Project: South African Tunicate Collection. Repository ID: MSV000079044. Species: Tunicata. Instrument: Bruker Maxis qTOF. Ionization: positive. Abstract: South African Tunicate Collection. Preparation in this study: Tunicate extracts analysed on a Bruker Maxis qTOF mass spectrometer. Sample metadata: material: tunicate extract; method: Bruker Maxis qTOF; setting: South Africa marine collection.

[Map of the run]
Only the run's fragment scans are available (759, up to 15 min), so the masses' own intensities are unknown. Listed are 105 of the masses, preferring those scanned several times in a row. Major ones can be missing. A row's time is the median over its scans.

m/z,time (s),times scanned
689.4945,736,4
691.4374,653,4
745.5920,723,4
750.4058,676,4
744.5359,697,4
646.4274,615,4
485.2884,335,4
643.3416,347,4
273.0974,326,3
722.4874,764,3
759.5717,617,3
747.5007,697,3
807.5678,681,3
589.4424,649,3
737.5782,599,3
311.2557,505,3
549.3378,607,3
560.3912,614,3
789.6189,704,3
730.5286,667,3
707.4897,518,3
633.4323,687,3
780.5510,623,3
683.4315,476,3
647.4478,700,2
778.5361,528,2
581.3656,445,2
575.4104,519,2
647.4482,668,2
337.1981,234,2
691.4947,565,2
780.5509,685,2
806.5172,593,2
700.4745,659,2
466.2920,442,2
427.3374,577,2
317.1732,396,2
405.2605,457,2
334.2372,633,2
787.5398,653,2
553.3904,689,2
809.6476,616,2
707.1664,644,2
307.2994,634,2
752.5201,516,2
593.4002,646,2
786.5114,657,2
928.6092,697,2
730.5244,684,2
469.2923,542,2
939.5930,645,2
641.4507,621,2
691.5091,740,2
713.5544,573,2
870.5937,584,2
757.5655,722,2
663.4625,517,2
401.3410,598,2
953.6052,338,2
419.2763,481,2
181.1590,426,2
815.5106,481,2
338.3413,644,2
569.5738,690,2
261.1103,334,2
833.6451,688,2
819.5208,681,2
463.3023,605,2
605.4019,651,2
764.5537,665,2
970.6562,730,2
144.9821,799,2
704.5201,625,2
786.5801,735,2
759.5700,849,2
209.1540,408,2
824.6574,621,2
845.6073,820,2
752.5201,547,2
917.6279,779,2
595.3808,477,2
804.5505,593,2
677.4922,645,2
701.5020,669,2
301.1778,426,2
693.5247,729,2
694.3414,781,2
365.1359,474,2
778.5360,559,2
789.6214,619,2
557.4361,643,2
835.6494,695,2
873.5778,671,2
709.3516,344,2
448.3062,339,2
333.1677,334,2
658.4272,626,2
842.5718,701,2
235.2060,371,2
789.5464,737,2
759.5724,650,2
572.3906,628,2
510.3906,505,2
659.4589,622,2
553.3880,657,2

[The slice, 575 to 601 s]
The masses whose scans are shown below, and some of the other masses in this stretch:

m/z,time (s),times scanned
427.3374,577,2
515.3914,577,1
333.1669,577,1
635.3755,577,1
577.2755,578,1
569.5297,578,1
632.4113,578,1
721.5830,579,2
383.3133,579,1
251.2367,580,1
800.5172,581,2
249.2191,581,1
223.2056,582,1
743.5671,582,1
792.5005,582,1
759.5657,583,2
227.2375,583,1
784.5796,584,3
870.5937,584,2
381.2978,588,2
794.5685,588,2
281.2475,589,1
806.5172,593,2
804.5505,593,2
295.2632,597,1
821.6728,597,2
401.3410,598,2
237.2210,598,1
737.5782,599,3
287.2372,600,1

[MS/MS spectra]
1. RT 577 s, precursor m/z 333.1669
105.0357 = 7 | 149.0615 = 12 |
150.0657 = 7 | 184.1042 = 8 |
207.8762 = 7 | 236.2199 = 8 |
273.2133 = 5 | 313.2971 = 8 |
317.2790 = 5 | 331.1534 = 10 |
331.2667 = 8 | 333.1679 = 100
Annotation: Ion formula probably C17H26NaO5+.

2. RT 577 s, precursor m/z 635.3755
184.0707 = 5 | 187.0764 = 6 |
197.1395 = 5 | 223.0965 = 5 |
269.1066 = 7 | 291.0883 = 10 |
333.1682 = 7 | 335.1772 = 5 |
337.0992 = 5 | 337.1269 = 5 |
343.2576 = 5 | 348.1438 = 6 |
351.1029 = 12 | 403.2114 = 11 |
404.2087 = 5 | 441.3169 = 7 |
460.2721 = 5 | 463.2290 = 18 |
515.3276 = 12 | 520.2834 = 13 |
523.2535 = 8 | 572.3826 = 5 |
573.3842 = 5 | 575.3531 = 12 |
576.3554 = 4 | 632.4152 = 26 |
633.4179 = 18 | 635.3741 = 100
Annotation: Likely formula C33H56O10 ([M+Na]+, ion C33H56NaO10+). (p = 0.77).
Annotated peaks: 187.0764 C12H11O2+ | 223.0965 C12H15O4+ | 291.0883 C15H15O6+ | 351.1029 C15H20NaO8+ | 403.2114 C21H32NaO6+ | 463.2290 C23H36NaO8+ | 523.2535 C25H40NaO10+ | 575.3531 C31H52NaO8+ | 635.3741 precursor

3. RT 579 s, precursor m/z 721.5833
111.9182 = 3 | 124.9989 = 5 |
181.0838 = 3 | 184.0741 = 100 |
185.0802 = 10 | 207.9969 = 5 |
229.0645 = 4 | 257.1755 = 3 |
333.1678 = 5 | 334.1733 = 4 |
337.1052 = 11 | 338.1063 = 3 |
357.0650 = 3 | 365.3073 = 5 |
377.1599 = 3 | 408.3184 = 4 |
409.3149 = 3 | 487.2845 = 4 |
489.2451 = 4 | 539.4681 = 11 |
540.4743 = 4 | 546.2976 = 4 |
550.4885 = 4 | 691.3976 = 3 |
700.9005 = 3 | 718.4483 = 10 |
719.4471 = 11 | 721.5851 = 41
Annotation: Tentatively the lipid PC O-31:1 (C39H78NO7P, [M+NH4]+). (p = 0.58).
Annotated peaks: 184.0741 C5H15NO4P+ | 721.5851 precursor

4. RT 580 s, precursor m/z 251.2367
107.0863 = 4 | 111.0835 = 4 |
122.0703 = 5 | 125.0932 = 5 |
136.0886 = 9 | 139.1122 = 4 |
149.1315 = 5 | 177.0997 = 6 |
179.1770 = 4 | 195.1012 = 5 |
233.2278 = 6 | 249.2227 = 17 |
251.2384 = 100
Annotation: Likely formula C17H30O ([M+H]+, ion C17H31O+).

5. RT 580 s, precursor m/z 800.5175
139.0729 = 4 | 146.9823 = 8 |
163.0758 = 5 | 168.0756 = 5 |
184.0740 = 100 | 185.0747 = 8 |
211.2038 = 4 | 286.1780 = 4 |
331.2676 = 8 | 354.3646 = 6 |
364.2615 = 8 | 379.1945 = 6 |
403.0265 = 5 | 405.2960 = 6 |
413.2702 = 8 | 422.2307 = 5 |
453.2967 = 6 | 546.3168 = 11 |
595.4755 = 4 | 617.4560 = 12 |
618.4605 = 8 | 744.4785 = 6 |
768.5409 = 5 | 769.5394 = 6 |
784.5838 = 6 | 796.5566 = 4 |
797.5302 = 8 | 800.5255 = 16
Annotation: The ion is C44H76NNaO8P+. (p = 0.92). Class: Glycerophospholipids. This ion alone may not settle the call.
Annotated peaks: 139.0729 C6H12NaO2+ | 146.9823 C2H5NaO4P+ | 163.0758 C10H11O2+ | 405.2960 C23H42NaO4+ | 800.5255 precursor

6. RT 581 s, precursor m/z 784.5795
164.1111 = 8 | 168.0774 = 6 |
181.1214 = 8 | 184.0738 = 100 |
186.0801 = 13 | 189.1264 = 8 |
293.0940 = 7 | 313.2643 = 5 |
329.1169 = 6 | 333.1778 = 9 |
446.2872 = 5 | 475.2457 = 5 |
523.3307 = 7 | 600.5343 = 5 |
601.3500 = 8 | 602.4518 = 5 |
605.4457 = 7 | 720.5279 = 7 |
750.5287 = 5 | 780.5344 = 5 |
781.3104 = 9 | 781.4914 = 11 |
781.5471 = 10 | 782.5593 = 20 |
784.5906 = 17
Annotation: Likely formula C44H82NO8P ([M+H]+, ion C44H83NO8P+). (p = 0.79).
Annotated peaks: 168.0774 C5H15NO3P+ | 181.1214 C11H17O2+ | 184.0738 C5H15NO4P+ | 189.1264 C13H17O+ | 293.0940 C15H18O4P+ | 446.2872 C19H45NO8P+ | 475.2457 C23H40O8P+ | 600.5343 C39H70NO3+ | 602.4518 C33H65NO6P+ | 784.5906 precursor

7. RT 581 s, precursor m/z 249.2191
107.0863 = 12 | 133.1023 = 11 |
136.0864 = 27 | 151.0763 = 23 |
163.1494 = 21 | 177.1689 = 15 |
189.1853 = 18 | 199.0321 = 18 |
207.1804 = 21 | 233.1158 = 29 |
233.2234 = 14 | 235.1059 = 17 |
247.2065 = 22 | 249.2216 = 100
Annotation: Ion formula probably C15H30NaO+. This ion alone may not settle the call.

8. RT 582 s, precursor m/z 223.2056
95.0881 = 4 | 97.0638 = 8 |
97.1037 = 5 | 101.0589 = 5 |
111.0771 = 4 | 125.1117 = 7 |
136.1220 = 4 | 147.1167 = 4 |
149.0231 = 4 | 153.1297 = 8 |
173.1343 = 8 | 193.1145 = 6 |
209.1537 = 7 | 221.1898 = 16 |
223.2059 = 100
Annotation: The ion is C15H27O+.

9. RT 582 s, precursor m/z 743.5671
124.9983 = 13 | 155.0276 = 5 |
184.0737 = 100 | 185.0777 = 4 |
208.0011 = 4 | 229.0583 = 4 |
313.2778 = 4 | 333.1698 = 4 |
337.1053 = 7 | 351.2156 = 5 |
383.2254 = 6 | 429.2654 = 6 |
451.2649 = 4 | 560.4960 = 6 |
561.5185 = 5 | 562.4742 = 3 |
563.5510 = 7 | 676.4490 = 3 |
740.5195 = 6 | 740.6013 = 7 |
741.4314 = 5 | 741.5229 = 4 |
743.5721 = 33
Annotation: Likely formula C41H79N2O7P ([M+H]+, ion C41H80N2O7P+). (p = 0.79).
Annotated peaks: 124.9983 C4HN2O3+ | 184.0737 C5H15NO4P+ | 208.0011 C5H7NO6P+ | 563.5510 C36H71N2O2+ | 743.5721 precursor

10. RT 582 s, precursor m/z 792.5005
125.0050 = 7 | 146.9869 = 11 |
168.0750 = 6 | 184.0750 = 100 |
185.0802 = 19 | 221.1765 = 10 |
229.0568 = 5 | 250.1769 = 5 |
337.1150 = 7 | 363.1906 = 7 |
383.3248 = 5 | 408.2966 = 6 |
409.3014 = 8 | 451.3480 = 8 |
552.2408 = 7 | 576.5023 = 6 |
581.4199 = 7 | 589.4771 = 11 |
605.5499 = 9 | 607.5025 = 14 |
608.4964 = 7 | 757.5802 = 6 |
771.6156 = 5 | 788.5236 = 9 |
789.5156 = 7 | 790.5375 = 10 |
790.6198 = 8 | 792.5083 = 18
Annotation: Ion formula probably C40H75NO12P+. (p = 0.83). Class: Glycerophospholipids.
Annotated peaks: 221.1765 C11H25O4+ | 229.0568 C6H13O9+ | 408.2966 C20H42NO7+ | 576.5023 C36H66NO4+ | 589.4771 C37H66O3P+ | 605.5499 C39H73O4+ | 792.5083 precursor

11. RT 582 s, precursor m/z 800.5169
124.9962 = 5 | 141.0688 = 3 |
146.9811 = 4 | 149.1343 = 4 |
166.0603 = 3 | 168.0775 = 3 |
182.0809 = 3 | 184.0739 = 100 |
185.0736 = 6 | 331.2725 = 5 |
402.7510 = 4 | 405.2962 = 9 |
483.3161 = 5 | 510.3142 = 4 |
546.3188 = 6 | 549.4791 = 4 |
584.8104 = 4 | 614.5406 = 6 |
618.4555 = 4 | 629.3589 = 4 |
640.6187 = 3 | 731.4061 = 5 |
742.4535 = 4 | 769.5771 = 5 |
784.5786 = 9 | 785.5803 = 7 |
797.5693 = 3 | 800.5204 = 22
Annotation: Ion formula probably C44H76NNaO8P+. (p = 0.90). Class: Glycerophospholipids. This ion alone may not settle the call.
Annotated peaks: 405.2962 C23H42NaO4+ | 800.5204 precursor

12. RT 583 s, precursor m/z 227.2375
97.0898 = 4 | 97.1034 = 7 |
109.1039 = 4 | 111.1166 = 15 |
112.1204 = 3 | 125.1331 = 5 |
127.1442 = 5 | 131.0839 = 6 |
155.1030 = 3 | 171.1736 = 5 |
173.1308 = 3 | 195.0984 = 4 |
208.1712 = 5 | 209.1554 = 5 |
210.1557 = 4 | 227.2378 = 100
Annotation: Ion formula probably C15H31O+.

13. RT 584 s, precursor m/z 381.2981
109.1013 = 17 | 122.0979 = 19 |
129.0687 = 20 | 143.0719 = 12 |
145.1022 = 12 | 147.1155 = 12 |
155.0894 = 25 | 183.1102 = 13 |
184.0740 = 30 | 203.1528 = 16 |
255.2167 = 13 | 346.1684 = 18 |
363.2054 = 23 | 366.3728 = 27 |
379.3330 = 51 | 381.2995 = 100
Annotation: Fragments with one fitting formula: 145.1022 C11H13+, 122.0979 C8H12N+, 109.1013 C8H13+.

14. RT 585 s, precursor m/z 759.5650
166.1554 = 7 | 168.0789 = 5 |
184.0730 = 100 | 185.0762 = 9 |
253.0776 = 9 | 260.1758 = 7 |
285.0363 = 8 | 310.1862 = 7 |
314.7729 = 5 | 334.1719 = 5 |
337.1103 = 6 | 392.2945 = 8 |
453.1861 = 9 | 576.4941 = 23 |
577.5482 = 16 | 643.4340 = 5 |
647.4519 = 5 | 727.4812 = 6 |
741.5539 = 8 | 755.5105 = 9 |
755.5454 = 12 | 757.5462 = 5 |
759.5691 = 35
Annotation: Ion formula probably C41H80N2O8P+.
Annotated peaks: 168.0789 C5H15NO3P+ | 184.0730 C5H15NO4P+ | 643.4340 C35H64O8P+ | 741.5539 C41H78N2O7P+ | 759.5691 precursor

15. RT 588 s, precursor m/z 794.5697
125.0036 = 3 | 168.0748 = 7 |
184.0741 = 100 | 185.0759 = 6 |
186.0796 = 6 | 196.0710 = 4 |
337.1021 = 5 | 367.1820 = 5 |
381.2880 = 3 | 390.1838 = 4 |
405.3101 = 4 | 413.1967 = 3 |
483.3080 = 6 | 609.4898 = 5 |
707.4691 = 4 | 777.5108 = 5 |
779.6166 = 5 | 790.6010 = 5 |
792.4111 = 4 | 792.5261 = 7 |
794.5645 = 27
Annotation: The ion is C45H81NO8P+. (p = 1.00).
Annotated peaks: 184.0741 C5H15NO4P+ | 483.3080 C23H48O8P+ | 794.5645 precursor

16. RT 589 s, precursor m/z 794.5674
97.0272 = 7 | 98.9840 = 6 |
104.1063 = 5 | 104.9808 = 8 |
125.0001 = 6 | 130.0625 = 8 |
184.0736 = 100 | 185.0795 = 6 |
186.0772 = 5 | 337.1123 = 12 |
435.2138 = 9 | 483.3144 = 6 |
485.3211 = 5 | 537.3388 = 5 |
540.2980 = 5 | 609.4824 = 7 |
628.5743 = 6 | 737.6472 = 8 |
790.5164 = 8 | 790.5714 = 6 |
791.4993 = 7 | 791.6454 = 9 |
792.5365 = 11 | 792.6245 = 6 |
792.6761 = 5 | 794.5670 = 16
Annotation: The ion is C45H81NO8P+. (p = 0.99). Class: Glycerophospholipids.
Annotated peaks: 98.9840 H4O4P+ | 104.1063 C5H14NO+ | 104.9808 C2HO5+ | 125.0001 C2H6O4P+ | 184.0736 C5H15NO4P+ | 485.3211 C23H50O8P+ | 609.4824 C33H70O7P+ | 794.5670 precursor

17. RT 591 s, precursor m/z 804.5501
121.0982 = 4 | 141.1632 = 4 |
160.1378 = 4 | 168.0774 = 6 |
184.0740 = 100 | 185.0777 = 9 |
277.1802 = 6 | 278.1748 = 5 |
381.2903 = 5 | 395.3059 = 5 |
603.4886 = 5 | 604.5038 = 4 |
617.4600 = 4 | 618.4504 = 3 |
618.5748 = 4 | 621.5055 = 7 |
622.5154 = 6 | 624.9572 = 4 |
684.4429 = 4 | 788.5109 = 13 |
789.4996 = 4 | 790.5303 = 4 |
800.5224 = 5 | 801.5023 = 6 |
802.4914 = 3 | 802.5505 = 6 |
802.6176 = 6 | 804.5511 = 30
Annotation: phosphatidylcholine; PC 38:7; C46H78NO8P; [M+H]+.
Annotated peaks: 168.0774 C5H15NO3P+ | 184.0740 C5H15NO4P+ | 277.1802 C17H25O3+ | 278.1748 C16H24NO3+ | 804.5511 precursor

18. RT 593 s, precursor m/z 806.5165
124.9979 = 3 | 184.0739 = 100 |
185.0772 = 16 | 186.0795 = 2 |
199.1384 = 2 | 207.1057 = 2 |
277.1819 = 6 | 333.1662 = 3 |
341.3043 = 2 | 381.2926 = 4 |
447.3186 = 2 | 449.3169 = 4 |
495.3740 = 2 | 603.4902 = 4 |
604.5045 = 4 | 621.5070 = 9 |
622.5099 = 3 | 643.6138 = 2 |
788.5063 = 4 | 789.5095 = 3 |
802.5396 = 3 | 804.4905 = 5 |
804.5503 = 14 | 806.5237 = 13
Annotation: Ion formula probably C41H77NO12P+. A better scan would help confirm this. (p = 0.88).
Annotated peaks: 184.0739 C5H15NO4P+ | 277.1819 C17H25O3+ | 449.3169 C27H46O3P+ | 806.5237 precursor

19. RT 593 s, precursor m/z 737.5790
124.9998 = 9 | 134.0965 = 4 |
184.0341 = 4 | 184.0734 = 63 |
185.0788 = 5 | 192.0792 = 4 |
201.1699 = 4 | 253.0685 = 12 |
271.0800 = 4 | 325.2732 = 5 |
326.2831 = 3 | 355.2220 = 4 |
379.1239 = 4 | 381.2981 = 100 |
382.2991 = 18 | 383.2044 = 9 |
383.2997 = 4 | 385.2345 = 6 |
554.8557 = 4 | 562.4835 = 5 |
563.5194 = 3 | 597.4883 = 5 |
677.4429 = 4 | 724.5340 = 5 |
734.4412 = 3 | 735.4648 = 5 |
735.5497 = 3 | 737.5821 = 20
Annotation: Ion formula probably C39H82N2O8P+.

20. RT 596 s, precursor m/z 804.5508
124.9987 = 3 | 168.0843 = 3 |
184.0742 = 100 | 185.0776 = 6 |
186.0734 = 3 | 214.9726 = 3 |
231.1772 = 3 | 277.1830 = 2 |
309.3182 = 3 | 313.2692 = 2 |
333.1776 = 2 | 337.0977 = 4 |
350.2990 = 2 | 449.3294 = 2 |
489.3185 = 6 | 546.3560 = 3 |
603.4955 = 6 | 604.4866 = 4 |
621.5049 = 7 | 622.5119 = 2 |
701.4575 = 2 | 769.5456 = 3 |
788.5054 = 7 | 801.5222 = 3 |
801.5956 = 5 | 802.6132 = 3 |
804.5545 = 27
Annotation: PC 38:7, C46H78NO8P, [M+H]+; phosphatidylcholine by its class-specific fragments. Sum composition; the individual chains are not resolved.
Annotated peaks: 184.0742 C5H15NO4P+ | 337.0977 C20H18O3P+ | 804.5545 precursor

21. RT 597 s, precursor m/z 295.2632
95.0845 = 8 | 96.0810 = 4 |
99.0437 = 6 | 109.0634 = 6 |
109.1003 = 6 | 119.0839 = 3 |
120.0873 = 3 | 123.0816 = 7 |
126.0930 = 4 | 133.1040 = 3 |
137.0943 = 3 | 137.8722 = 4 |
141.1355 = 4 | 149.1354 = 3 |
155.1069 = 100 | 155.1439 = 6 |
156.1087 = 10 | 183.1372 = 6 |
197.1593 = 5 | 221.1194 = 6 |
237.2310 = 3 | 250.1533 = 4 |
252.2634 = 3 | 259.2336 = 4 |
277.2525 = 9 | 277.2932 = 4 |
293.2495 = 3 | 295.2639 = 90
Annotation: The ion is C19H35O2+. (p = 0.97).
Annotated peaks: 95.0845 C7H11+ | 99.0437 C5H7O2+ | 109.1003 C8H13+ | 123.0816 C8H11O+ | 155.1069 C9H15O2+ | 155.1439 C10H19O+ | 183.1372 C11H19O2+ | 277.2525 C19H33O+ | 295.2639 precursor

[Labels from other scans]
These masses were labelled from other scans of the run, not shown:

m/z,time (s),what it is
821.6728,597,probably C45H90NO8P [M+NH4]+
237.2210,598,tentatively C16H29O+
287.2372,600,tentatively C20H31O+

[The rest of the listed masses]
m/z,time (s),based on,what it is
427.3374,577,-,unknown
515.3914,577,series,"probably a PEG-type polymer or detergent, in a series with steps of C2H4O"
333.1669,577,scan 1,tentatively C17H26NaO5+
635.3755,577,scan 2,probably C33H56O10 [M+Na]+
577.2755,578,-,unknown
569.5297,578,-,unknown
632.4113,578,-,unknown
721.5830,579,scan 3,"tentatively PC O-31:1, C39H78NO7P [M+NH4]+"
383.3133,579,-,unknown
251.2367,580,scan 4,probably C17H30O [M+H]+
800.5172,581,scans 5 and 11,probably C44H76NNaO8P+
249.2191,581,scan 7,tentatively C15H30NaO+
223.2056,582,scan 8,probably C15H27O+
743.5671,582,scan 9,probably C41H79N2O7P [M+H]+
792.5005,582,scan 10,tentatively C40H75NO12P+
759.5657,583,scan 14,tentatively C41H80N2O8P+
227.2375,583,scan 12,tentatively C15H31O+
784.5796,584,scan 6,probably C44H82NO8P [M+H]+
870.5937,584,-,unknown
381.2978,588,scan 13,unknown
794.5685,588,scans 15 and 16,C45H81NO8P+
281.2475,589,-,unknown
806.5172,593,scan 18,tentatively C41H77NO12P+
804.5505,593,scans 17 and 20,"PC 38:7, C46H78NO8P [M+H]+"
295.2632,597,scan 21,C19H35O2+
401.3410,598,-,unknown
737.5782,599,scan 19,tentatively C39H82N2O8P+